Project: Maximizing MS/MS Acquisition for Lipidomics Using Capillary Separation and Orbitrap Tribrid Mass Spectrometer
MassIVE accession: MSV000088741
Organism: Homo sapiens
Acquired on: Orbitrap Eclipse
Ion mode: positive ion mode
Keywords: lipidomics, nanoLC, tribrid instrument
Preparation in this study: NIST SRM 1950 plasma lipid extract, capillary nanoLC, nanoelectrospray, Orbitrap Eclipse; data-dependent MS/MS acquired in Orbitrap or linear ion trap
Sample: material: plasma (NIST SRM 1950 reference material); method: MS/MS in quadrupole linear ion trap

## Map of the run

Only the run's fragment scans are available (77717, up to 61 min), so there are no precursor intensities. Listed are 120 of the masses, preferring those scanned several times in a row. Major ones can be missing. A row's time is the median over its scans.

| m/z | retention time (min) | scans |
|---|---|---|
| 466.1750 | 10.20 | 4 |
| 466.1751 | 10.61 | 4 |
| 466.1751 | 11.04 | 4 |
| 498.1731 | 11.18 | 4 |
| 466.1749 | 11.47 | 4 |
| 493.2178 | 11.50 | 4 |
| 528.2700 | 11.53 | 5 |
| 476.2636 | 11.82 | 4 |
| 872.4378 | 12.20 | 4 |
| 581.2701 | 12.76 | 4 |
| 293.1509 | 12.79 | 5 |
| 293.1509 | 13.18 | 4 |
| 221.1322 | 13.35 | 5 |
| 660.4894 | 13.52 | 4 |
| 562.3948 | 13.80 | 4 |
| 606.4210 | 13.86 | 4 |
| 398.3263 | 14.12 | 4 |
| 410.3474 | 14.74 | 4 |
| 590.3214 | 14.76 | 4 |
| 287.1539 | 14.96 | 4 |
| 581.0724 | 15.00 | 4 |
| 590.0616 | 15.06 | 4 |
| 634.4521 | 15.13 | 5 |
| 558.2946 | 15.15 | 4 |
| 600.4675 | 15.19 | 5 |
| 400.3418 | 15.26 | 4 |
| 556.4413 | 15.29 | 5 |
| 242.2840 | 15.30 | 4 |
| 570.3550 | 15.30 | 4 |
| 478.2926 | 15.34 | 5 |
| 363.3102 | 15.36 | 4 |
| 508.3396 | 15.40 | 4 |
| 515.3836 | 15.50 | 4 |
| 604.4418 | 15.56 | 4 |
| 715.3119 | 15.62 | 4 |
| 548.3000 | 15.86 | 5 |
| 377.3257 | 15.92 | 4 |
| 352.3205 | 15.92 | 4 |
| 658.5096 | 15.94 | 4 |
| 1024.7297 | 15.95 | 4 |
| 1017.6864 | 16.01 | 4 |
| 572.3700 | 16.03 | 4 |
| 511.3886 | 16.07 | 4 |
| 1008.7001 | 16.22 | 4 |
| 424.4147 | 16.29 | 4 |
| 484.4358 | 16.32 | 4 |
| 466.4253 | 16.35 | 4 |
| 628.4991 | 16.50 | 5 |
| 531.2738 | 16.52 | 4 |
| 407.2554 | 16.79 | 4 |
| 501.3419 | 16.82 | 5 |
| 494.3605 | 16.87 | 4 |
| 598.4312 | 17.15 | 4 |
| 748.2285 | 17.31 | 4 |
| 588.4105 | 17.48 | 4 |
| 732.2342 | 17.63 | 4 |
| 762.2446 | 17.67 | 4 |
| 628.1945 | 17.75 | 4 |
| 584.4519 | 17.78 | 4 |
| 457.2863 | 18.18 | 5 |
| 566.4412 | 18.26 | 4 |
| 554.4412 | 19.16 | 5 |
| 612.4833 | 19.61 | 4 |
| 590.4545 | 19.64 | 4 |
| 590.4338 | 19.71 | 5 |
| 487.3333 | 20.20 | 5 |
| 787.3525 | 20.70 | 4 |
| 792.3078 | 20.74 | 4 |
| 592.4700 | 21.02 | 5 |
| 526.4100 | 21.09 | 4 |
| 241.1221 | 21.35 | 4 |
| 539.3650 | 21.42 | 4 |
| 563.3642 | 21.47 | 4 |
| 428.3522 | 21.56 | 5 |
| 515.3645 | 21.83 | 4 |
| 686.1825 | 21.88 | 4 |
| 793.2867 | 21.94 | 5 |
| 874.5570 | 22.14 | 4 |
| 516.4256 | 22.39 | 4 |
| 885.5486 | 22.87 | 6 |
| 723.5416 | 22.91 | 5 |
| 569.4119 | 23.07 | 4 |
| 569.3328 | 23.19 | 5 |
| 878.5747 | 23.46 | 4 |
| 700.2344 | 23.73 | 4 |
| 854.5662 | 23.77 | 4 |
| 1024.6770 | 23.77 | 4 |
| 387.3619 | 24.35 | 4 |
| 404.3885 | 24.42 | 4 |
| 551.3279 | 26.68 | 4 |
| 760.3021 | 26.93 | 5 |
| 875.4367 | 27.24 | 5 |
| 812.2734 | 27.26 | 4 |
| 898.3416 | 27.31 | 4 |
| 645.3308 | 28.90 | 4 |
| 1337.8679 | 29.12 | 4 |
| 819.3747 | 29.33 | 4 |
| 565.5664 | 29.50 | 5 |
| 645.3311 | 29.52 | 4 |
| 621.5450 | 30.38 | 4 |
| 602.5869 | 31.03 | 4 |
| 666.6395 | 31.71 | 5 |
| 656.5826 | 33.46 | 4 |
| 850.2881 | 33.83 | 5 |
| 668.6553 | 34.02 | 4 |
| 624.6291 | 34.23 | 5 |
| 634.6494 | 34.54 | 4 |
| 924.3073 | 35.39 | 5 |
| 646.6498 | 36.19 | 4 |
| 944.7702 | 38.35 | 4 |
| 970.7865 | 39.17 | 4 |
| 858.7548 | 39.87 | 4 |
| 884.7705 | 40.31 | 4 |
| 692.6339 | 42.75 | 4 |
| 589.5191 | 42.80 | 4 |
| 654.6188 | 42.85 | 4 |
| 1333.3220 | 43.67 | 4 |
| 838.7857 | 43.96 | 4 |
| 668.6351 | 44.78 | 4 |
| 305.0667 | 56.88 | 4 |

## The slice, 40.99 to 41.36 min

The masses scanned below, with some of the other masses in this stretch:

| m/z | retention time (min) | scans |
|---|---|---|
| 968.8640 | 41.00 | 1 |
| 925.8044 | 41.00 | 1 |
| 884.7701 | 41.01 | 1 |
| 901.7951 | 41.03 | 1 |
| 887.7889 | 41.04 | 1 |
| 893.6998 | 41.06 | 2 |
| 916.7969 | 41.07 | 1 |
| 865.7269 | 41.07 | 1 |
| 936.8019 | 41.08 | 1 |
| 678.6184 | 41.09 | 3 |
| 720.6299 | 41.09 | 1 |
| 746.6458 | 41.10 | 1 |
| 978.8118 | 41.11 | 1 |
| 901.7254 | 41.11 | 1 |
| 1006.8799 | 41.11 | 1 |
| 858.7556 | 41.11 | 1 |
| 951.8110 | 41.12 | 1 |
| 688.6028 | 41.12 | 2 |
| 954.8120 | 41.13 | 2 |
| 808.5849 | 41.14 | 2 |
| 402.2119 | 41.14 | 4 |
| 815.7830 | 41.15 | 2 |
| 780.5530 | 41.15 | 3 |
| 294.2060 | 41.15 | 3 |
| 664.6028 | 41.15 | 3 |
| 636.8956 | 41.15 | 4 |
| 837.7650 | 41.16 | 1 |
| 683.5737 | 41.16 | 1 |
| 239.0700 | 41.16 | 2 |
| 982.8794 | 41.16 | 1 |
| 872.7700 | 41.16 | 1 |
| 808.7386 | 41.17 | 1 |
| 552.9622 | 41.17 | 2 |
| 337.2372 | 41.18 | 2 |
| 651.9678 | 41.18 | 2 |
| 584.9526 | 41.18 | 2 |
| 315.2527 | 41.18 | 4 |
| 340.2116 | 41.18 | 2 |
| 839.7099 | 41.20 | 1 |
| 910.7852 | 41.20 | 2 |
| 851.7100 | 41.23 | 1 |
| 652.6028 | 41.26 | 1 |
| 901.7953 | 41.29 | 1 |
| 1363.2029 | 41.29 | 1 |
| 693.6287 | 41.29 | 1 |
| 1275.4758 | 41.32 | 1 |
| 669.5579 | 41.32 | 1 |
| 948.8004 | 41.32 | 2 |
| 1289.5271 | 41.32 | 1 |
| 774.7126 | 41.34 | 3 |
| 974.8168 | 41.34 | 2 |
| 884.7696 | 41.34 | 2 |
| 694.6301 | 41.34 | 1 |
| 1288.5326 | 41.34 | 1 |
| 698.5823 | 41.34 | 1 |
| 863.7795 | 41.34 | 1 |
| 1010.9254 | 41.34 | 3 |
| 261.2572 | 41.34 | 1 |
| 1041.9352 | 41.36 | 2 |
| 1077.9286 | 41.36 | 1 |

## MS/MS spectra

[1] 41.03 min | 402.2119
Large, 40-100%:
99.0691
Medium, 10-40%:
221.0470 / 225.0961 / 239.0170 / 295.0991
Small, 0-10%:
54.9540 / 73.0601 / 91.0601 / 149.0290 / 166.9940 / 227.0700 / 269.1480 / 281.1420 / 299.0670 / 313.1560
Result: Likely siloxane background ion. This scan alone may not settle the call. Estimated probability 0.93.

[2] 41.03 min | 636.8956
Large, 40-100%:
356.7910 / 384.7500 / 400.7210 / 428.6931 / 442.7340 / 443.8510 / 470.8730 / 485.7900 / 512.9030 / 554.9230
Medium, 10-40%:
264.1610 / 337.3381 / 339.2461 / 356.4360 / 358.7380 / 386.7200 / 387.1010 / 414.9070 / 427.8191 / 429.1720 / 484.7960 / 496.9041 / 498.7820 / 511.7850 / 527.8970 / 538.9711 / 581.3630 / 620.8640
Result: Likely inorganic or metal-containing ion. Estimated probability 0.65.

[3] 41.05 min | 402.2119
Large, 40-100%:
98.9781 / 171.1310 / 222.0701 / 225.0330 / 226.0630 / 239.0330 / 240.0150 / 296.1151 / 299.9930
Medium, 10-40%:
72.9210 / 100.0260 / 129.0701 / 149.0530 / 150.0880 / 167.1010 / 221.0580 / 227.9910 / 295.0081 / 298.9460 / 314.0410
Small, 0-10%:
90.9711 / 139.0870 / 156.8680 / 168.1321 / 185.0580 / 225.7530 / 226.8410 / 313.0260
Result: Ion formula probably C19H32NO8+. Much of the strong signal is not assigned to this ion.

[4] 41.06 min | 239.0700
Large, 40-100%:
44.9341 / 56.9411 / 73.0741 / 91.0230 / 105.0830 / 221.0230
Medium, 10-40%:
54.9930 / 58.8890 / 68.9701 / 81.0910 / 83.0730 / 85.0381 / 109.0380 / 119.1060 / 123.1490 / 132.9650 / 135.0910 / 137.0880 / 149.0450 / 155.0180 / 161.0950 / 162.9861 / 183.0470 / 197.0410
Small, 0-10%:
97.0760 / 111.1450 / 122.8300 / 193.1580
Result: No confident formula. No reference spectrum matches.

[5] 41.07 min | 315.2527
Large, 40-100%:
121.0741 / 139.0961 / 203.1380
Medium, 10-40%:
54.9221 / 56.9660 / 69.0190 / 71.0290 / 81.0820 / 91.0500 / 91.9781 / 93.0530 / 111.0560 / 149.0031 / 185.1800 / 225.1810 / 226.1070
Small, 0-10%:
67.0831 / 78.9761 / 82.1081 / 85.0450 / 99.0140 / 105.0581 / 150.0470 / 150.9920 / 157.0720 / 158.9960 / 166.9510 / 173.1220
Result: Ion formula C18H35O4+; adduct and structure open. This scan alone may not settle the call. Much of the strong signal is not assigned to this ion.

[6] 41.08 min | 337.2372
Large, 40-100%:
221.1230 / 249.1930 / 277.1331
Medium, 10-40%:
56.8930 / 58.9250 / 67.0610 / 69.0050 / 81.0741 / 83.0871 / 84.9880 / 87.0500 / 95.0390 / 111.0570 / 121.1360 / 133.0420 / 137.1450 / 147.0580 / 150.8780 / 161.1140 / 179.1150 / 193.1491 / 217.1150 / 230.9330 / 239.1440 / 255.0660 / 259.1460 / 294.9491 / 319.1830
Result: Ion formula probably C20H33O4+. Much of the strong signal is not assigned to this ion.

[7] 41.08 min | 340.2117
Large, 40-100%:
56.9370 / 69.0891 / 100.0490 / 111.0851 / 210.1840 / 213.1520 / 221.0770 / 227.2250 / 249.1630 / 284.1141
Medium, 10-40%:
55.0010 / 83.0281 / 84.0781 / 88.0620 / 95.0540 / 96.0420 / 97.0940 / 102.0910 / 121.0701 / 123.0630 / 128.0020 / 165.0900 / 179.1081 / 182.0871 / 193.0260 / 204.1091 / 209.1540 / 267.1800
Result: Ion formula probably C18H30NO5+.

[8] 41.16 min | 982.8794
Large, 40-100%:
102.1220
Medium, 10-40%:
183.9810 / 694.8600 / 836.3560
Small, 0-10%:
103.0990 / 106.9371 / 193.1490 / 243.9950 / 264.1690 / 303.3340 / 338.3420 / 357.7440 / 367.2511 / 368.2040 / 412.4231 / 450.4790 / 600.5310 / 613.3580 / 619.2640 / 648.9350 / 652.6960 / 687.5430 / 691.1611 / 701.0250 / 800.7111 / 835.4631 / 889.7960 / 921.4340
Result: Ion formula probably C63H116NO6+. Much of the strong signal is not assigned to this ion.

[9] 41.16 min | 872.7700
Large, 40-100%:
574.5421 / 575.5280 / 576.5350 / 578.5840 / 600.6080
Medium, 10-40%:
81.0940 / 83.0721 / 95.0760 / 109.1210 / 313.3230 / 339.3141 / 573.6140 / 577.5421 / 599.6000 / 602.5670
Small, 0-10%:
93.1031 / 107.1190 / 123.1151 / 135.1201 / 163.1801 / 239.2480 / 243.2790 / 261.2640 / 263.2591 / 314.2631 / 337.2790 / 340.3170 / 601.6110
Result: Ion formula C55H102NO6+; adduct and structure open. Estimated probability 0.94.

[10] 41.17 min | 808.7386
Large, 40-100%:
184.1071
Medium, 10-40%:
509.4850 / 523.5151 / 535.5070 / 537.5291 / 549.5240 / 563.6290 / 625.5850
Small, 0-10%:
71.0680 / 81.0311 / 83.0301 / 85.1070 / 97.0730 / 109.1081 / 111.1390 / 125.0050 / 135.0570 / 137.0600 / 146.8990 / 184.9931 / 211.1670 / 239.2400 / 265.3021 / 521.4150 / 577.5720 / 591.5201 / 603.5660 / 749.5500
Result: Ion formula probably C50H98NO6+. This scan alone may not settle the call.

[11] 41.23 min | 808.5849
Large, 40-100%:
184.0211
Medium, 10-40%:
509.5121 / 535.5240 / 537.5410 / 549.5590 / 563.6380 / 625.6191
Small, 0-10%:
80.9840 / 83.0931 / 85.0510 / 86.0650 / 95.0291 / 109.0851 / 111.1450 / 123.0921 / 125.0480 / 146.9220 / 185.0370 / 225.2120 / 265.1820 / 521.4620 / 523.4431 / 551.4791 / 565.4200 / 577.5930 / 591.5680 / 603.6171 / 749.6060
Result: Ion formula probably C46H83NO8P+.

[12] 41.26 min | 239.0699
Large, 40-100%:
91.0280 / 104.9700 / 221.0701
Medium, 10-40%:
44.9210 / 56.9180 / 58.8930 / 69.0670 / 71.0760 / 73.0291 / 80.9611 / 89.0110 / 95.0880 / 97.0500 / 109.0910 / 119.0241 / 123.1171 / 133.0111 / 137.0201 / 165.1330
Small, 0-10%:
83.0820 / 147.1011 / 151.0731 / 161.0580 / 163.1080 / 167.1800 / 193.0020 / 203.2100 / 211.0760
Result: No confident formula. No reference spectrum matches.

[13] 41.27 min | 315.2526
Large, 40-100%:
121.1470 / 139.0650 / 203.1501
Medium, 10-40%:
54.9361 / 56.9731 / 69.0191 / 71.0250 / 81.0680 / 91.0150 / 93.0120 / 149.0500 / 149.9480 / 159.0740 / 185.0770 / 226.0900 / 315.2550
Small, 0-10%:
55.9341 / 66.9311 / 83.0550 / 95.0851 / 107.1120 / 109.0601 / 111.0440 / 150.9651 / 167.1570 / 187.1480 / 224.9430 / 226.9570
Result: Ion formula probably C18H35O4+. This scan alone may not settle the call. Much of the strong signal is not assigned to this ion.

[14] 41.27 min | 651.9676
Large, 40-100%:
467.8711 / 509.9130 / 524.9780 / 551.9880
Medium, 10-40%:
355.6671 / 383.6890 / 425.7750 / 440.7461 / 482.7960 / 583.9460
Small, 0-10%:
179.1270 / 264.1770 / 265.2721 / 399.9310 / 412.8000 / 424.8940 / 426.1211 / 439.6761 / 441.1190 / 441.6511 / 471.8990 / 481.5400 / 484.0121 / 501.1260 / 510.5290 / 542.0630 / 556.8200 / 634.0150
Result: Likely inorganic or metal-containing ion. Estimated probability 0.65.

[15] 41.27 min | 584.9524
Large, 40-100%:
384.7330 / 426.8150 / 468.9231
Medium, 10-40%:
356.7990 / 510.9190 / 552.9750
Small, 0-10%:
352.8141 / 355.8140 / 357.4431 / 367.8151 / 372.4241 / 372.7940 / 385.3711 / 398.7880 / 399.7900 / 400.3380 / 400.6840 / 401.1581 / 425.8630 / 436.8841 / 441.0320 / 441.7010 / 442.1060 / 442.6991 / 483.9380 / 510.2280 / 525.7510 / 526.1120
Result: Likely inorganic or metal-containing ion. Estimated probability 0.65.

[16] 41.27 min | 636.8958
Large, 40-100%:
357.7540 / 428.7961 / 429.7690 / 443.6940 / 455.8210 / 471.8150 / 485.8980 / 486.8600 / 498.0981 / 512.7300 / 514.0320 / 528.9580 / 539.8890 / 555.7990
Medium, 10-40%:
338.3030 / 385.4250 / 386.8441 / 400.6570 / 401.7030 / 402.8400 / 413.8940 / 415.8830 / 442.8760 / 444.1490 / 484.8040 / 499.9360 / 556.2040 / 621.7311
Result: Likely inorganic or metal-containing ion. Estimated probability 0.65.

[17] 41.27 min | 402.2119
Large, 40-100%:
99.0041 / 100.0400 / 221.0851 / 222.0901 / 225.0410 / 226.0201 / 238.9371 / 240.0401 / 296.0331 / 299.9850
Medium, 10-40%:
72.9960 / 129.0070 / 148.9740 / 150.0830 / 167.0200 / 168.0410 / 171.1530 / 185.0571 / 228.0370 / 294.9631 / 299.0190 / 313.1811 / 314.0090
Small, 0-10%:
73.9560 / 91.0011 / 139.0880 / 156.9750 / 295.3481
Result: Likely siloxane background ion. This scan alone may not settle the call. Estimated probability 0.93.

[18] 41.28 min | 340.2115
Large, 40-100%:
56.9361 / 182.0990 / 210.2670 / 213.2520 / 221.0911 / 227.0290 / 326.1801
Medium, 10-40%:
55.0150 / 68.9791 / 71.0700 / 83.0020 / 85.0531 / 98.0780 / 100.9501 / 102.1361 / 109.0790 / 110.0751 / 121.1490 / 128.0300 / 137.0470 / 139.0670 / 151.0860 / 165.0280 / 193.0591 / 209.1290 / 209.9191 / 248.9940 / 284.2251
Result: No confident formula. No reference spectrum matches.

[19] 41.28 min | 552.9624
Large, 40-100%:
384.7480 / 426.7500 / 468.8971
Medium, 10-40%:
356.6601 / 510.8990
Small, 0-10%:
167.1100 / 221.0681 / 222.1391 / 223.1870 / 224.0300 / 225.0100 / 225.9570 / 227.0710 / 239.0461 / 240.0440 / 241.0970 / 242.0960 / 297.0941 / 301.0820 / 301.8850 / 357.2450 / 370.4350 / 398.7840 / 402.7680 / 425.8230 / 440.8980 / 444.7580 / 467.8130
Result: Likely inorganic or metal-containing ion. Estimated probability 0.65.

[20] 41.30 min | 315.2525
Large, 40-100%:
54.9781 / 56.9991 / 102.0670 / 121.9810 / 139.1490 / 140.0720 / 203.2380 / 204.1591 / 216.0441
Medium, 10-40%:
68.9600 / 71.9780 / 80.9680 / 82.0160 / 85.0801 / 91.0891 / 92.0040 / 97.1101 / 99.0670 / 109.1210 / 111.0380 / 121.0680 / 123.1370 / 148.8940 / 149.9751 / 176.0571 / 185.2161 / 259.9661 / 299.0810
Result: Ion formula probably C18H35O4+. This scan alone may not settle the call. Much of the strong signal is not assigned to this ion.

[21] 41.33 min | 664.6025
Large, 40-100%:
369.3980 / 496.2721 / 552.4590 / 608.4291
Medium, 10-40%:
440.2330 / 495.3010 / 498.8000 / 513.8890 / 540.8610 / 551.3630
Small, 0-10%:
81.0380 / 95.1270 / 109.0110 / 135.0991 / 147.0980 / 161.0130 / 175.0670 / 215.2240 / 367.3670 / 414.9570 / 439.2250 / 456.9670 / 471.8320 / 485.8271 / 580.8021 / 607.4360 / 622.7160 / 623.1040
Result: Ion formula C45H78NO2+; adduct and structure open. This scan alone may not settle the call. Much of the strong signal is not assigned to this ion.

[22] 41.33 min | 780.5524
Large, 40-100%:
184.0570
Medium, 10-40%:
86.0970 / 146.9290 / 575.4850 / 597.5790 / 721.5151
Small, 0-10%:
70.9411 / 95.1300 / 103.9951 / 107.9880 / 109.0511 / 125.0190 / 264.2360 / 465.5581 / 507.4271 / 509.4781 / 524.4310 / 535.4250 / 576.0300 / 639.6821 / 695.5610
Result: Ion formula C44H79NO8P+; adduct and structure open. This scan alone may not settle the call.

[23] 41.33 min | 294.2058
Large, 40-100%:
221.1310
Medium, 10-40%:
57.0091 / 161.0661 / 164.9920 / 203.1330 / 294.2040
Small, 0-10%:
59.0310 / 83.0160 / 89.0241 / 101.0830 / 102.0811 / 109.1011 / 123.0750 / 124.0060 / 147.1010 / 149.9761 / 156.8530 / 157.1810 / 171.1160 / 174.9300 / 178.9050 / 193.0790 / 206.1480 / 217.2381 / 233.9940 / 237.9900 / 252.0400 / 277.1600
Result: Ion formula probably C17H28NO3+. This scan alone may not settle the call. Much of the strong signal is not assigned to this ion.

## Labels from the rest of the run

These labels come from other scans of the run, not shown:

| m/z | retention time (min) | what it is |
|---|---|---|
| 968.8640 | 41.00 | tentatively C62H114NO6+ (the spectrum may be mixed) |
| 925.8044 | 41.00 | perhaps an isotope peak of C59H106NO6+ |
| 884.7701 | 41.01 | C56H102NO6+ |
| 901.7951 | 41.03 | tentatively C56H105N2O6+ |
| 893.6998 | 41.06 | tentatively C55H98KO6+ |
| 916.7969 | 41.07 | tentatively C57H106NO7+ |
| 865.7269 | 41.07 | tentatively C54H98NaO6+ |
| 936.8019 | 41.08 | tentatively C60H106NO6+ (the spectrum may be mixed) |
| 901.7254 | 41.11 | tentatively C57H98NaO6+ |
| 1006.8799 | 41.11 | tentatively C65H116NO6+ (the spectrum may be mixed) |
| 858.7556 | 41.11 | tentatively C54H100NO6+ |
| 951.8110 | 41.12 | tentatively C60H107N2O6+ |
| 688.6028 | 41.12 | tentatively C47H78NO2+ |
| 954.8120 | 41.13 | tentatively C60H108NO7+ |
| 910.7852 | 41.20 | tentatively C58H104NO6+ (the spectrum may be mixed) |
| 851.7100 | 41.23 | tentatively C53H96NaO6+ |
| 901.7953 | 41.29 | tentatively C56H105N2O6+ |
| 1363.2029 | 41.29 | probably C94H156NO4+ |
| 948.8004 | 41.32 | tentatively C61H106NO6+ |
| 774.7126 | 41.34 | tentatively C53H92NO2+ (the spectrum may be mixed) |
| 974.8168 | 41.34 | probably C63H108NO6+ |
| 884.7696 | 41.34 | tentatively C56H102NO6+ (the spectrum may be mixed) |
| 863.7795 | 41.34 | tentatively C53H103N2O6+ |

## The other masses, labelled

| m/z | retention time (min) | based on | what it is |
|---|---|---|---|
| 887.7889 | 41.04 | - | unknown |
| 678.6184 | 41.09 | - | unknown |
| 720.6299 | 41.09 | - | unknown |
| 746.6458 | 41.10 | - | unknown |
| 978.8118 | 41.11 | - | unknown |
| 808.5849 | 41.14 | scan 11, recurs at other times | tentatively C46H83NO8P+ (perhaps background, or a peak's tail) |
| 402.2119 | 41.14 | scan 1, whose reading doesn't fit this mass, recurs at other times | unknown (perhaps background, or a peak's tail) |
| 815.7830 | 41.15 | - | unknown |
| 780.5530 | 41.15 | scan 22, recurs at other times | probably C44H79NO8P+ (perhaps background, or a peak's tail) |
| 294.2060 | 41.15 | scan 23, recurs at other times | tentatively C17H28NO3+ (the spectrum may be mixed) (perhaps background, or a peak's tail) |
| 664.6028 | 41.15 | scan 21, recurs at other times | probably C45H78NO2+ (the spectrum may be mixed) (perhaps background, or a peak's tail) |
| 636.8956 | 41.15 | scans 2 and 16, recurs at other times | probably an inorganic or metal-containing ion (perhaps background, or a peak's tail) |
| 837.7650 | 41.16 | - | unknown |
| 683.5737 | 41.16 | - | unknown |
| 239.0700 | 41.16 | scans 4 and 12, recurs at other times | unknown (perhaps background, or a peak's tail) |
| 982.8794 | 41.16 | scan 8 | tentatively C63H116NO6+ (the spectrum may be mixed) |
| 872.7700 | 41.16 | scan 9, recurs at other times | C55H102NO6+ (perhaps background, or a peak's tail) |
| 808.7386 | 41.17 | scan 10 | tentatively C50H98NO6+ |
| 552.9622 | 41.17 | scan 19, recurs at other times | probably an inorganic or metal-containing ion (perhaps background, or a peak's tail) |
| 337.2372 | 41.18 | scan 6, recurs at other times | tentatively C20H33O4+ (the spectrum may be mixed) (perhaps background, or a peak's tail) |
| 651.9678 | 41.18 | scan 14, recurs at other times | probably an inorganic or metal-containing ion (perhaps background, or a peak's tail) |
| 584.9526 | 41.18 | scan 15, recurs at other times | probably an inorganic or metal-containing ion (perhaps background, or a peak's tail) |
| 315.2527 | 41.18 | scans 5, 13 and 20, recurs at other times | probably C18H35O4+ (the spectrum may be mixed) (perhaps background, or a peak's tail) |
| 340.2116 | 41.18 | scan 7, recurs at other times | tentatively C18H30NO5+ (perhaps background, or a peak's tail) |
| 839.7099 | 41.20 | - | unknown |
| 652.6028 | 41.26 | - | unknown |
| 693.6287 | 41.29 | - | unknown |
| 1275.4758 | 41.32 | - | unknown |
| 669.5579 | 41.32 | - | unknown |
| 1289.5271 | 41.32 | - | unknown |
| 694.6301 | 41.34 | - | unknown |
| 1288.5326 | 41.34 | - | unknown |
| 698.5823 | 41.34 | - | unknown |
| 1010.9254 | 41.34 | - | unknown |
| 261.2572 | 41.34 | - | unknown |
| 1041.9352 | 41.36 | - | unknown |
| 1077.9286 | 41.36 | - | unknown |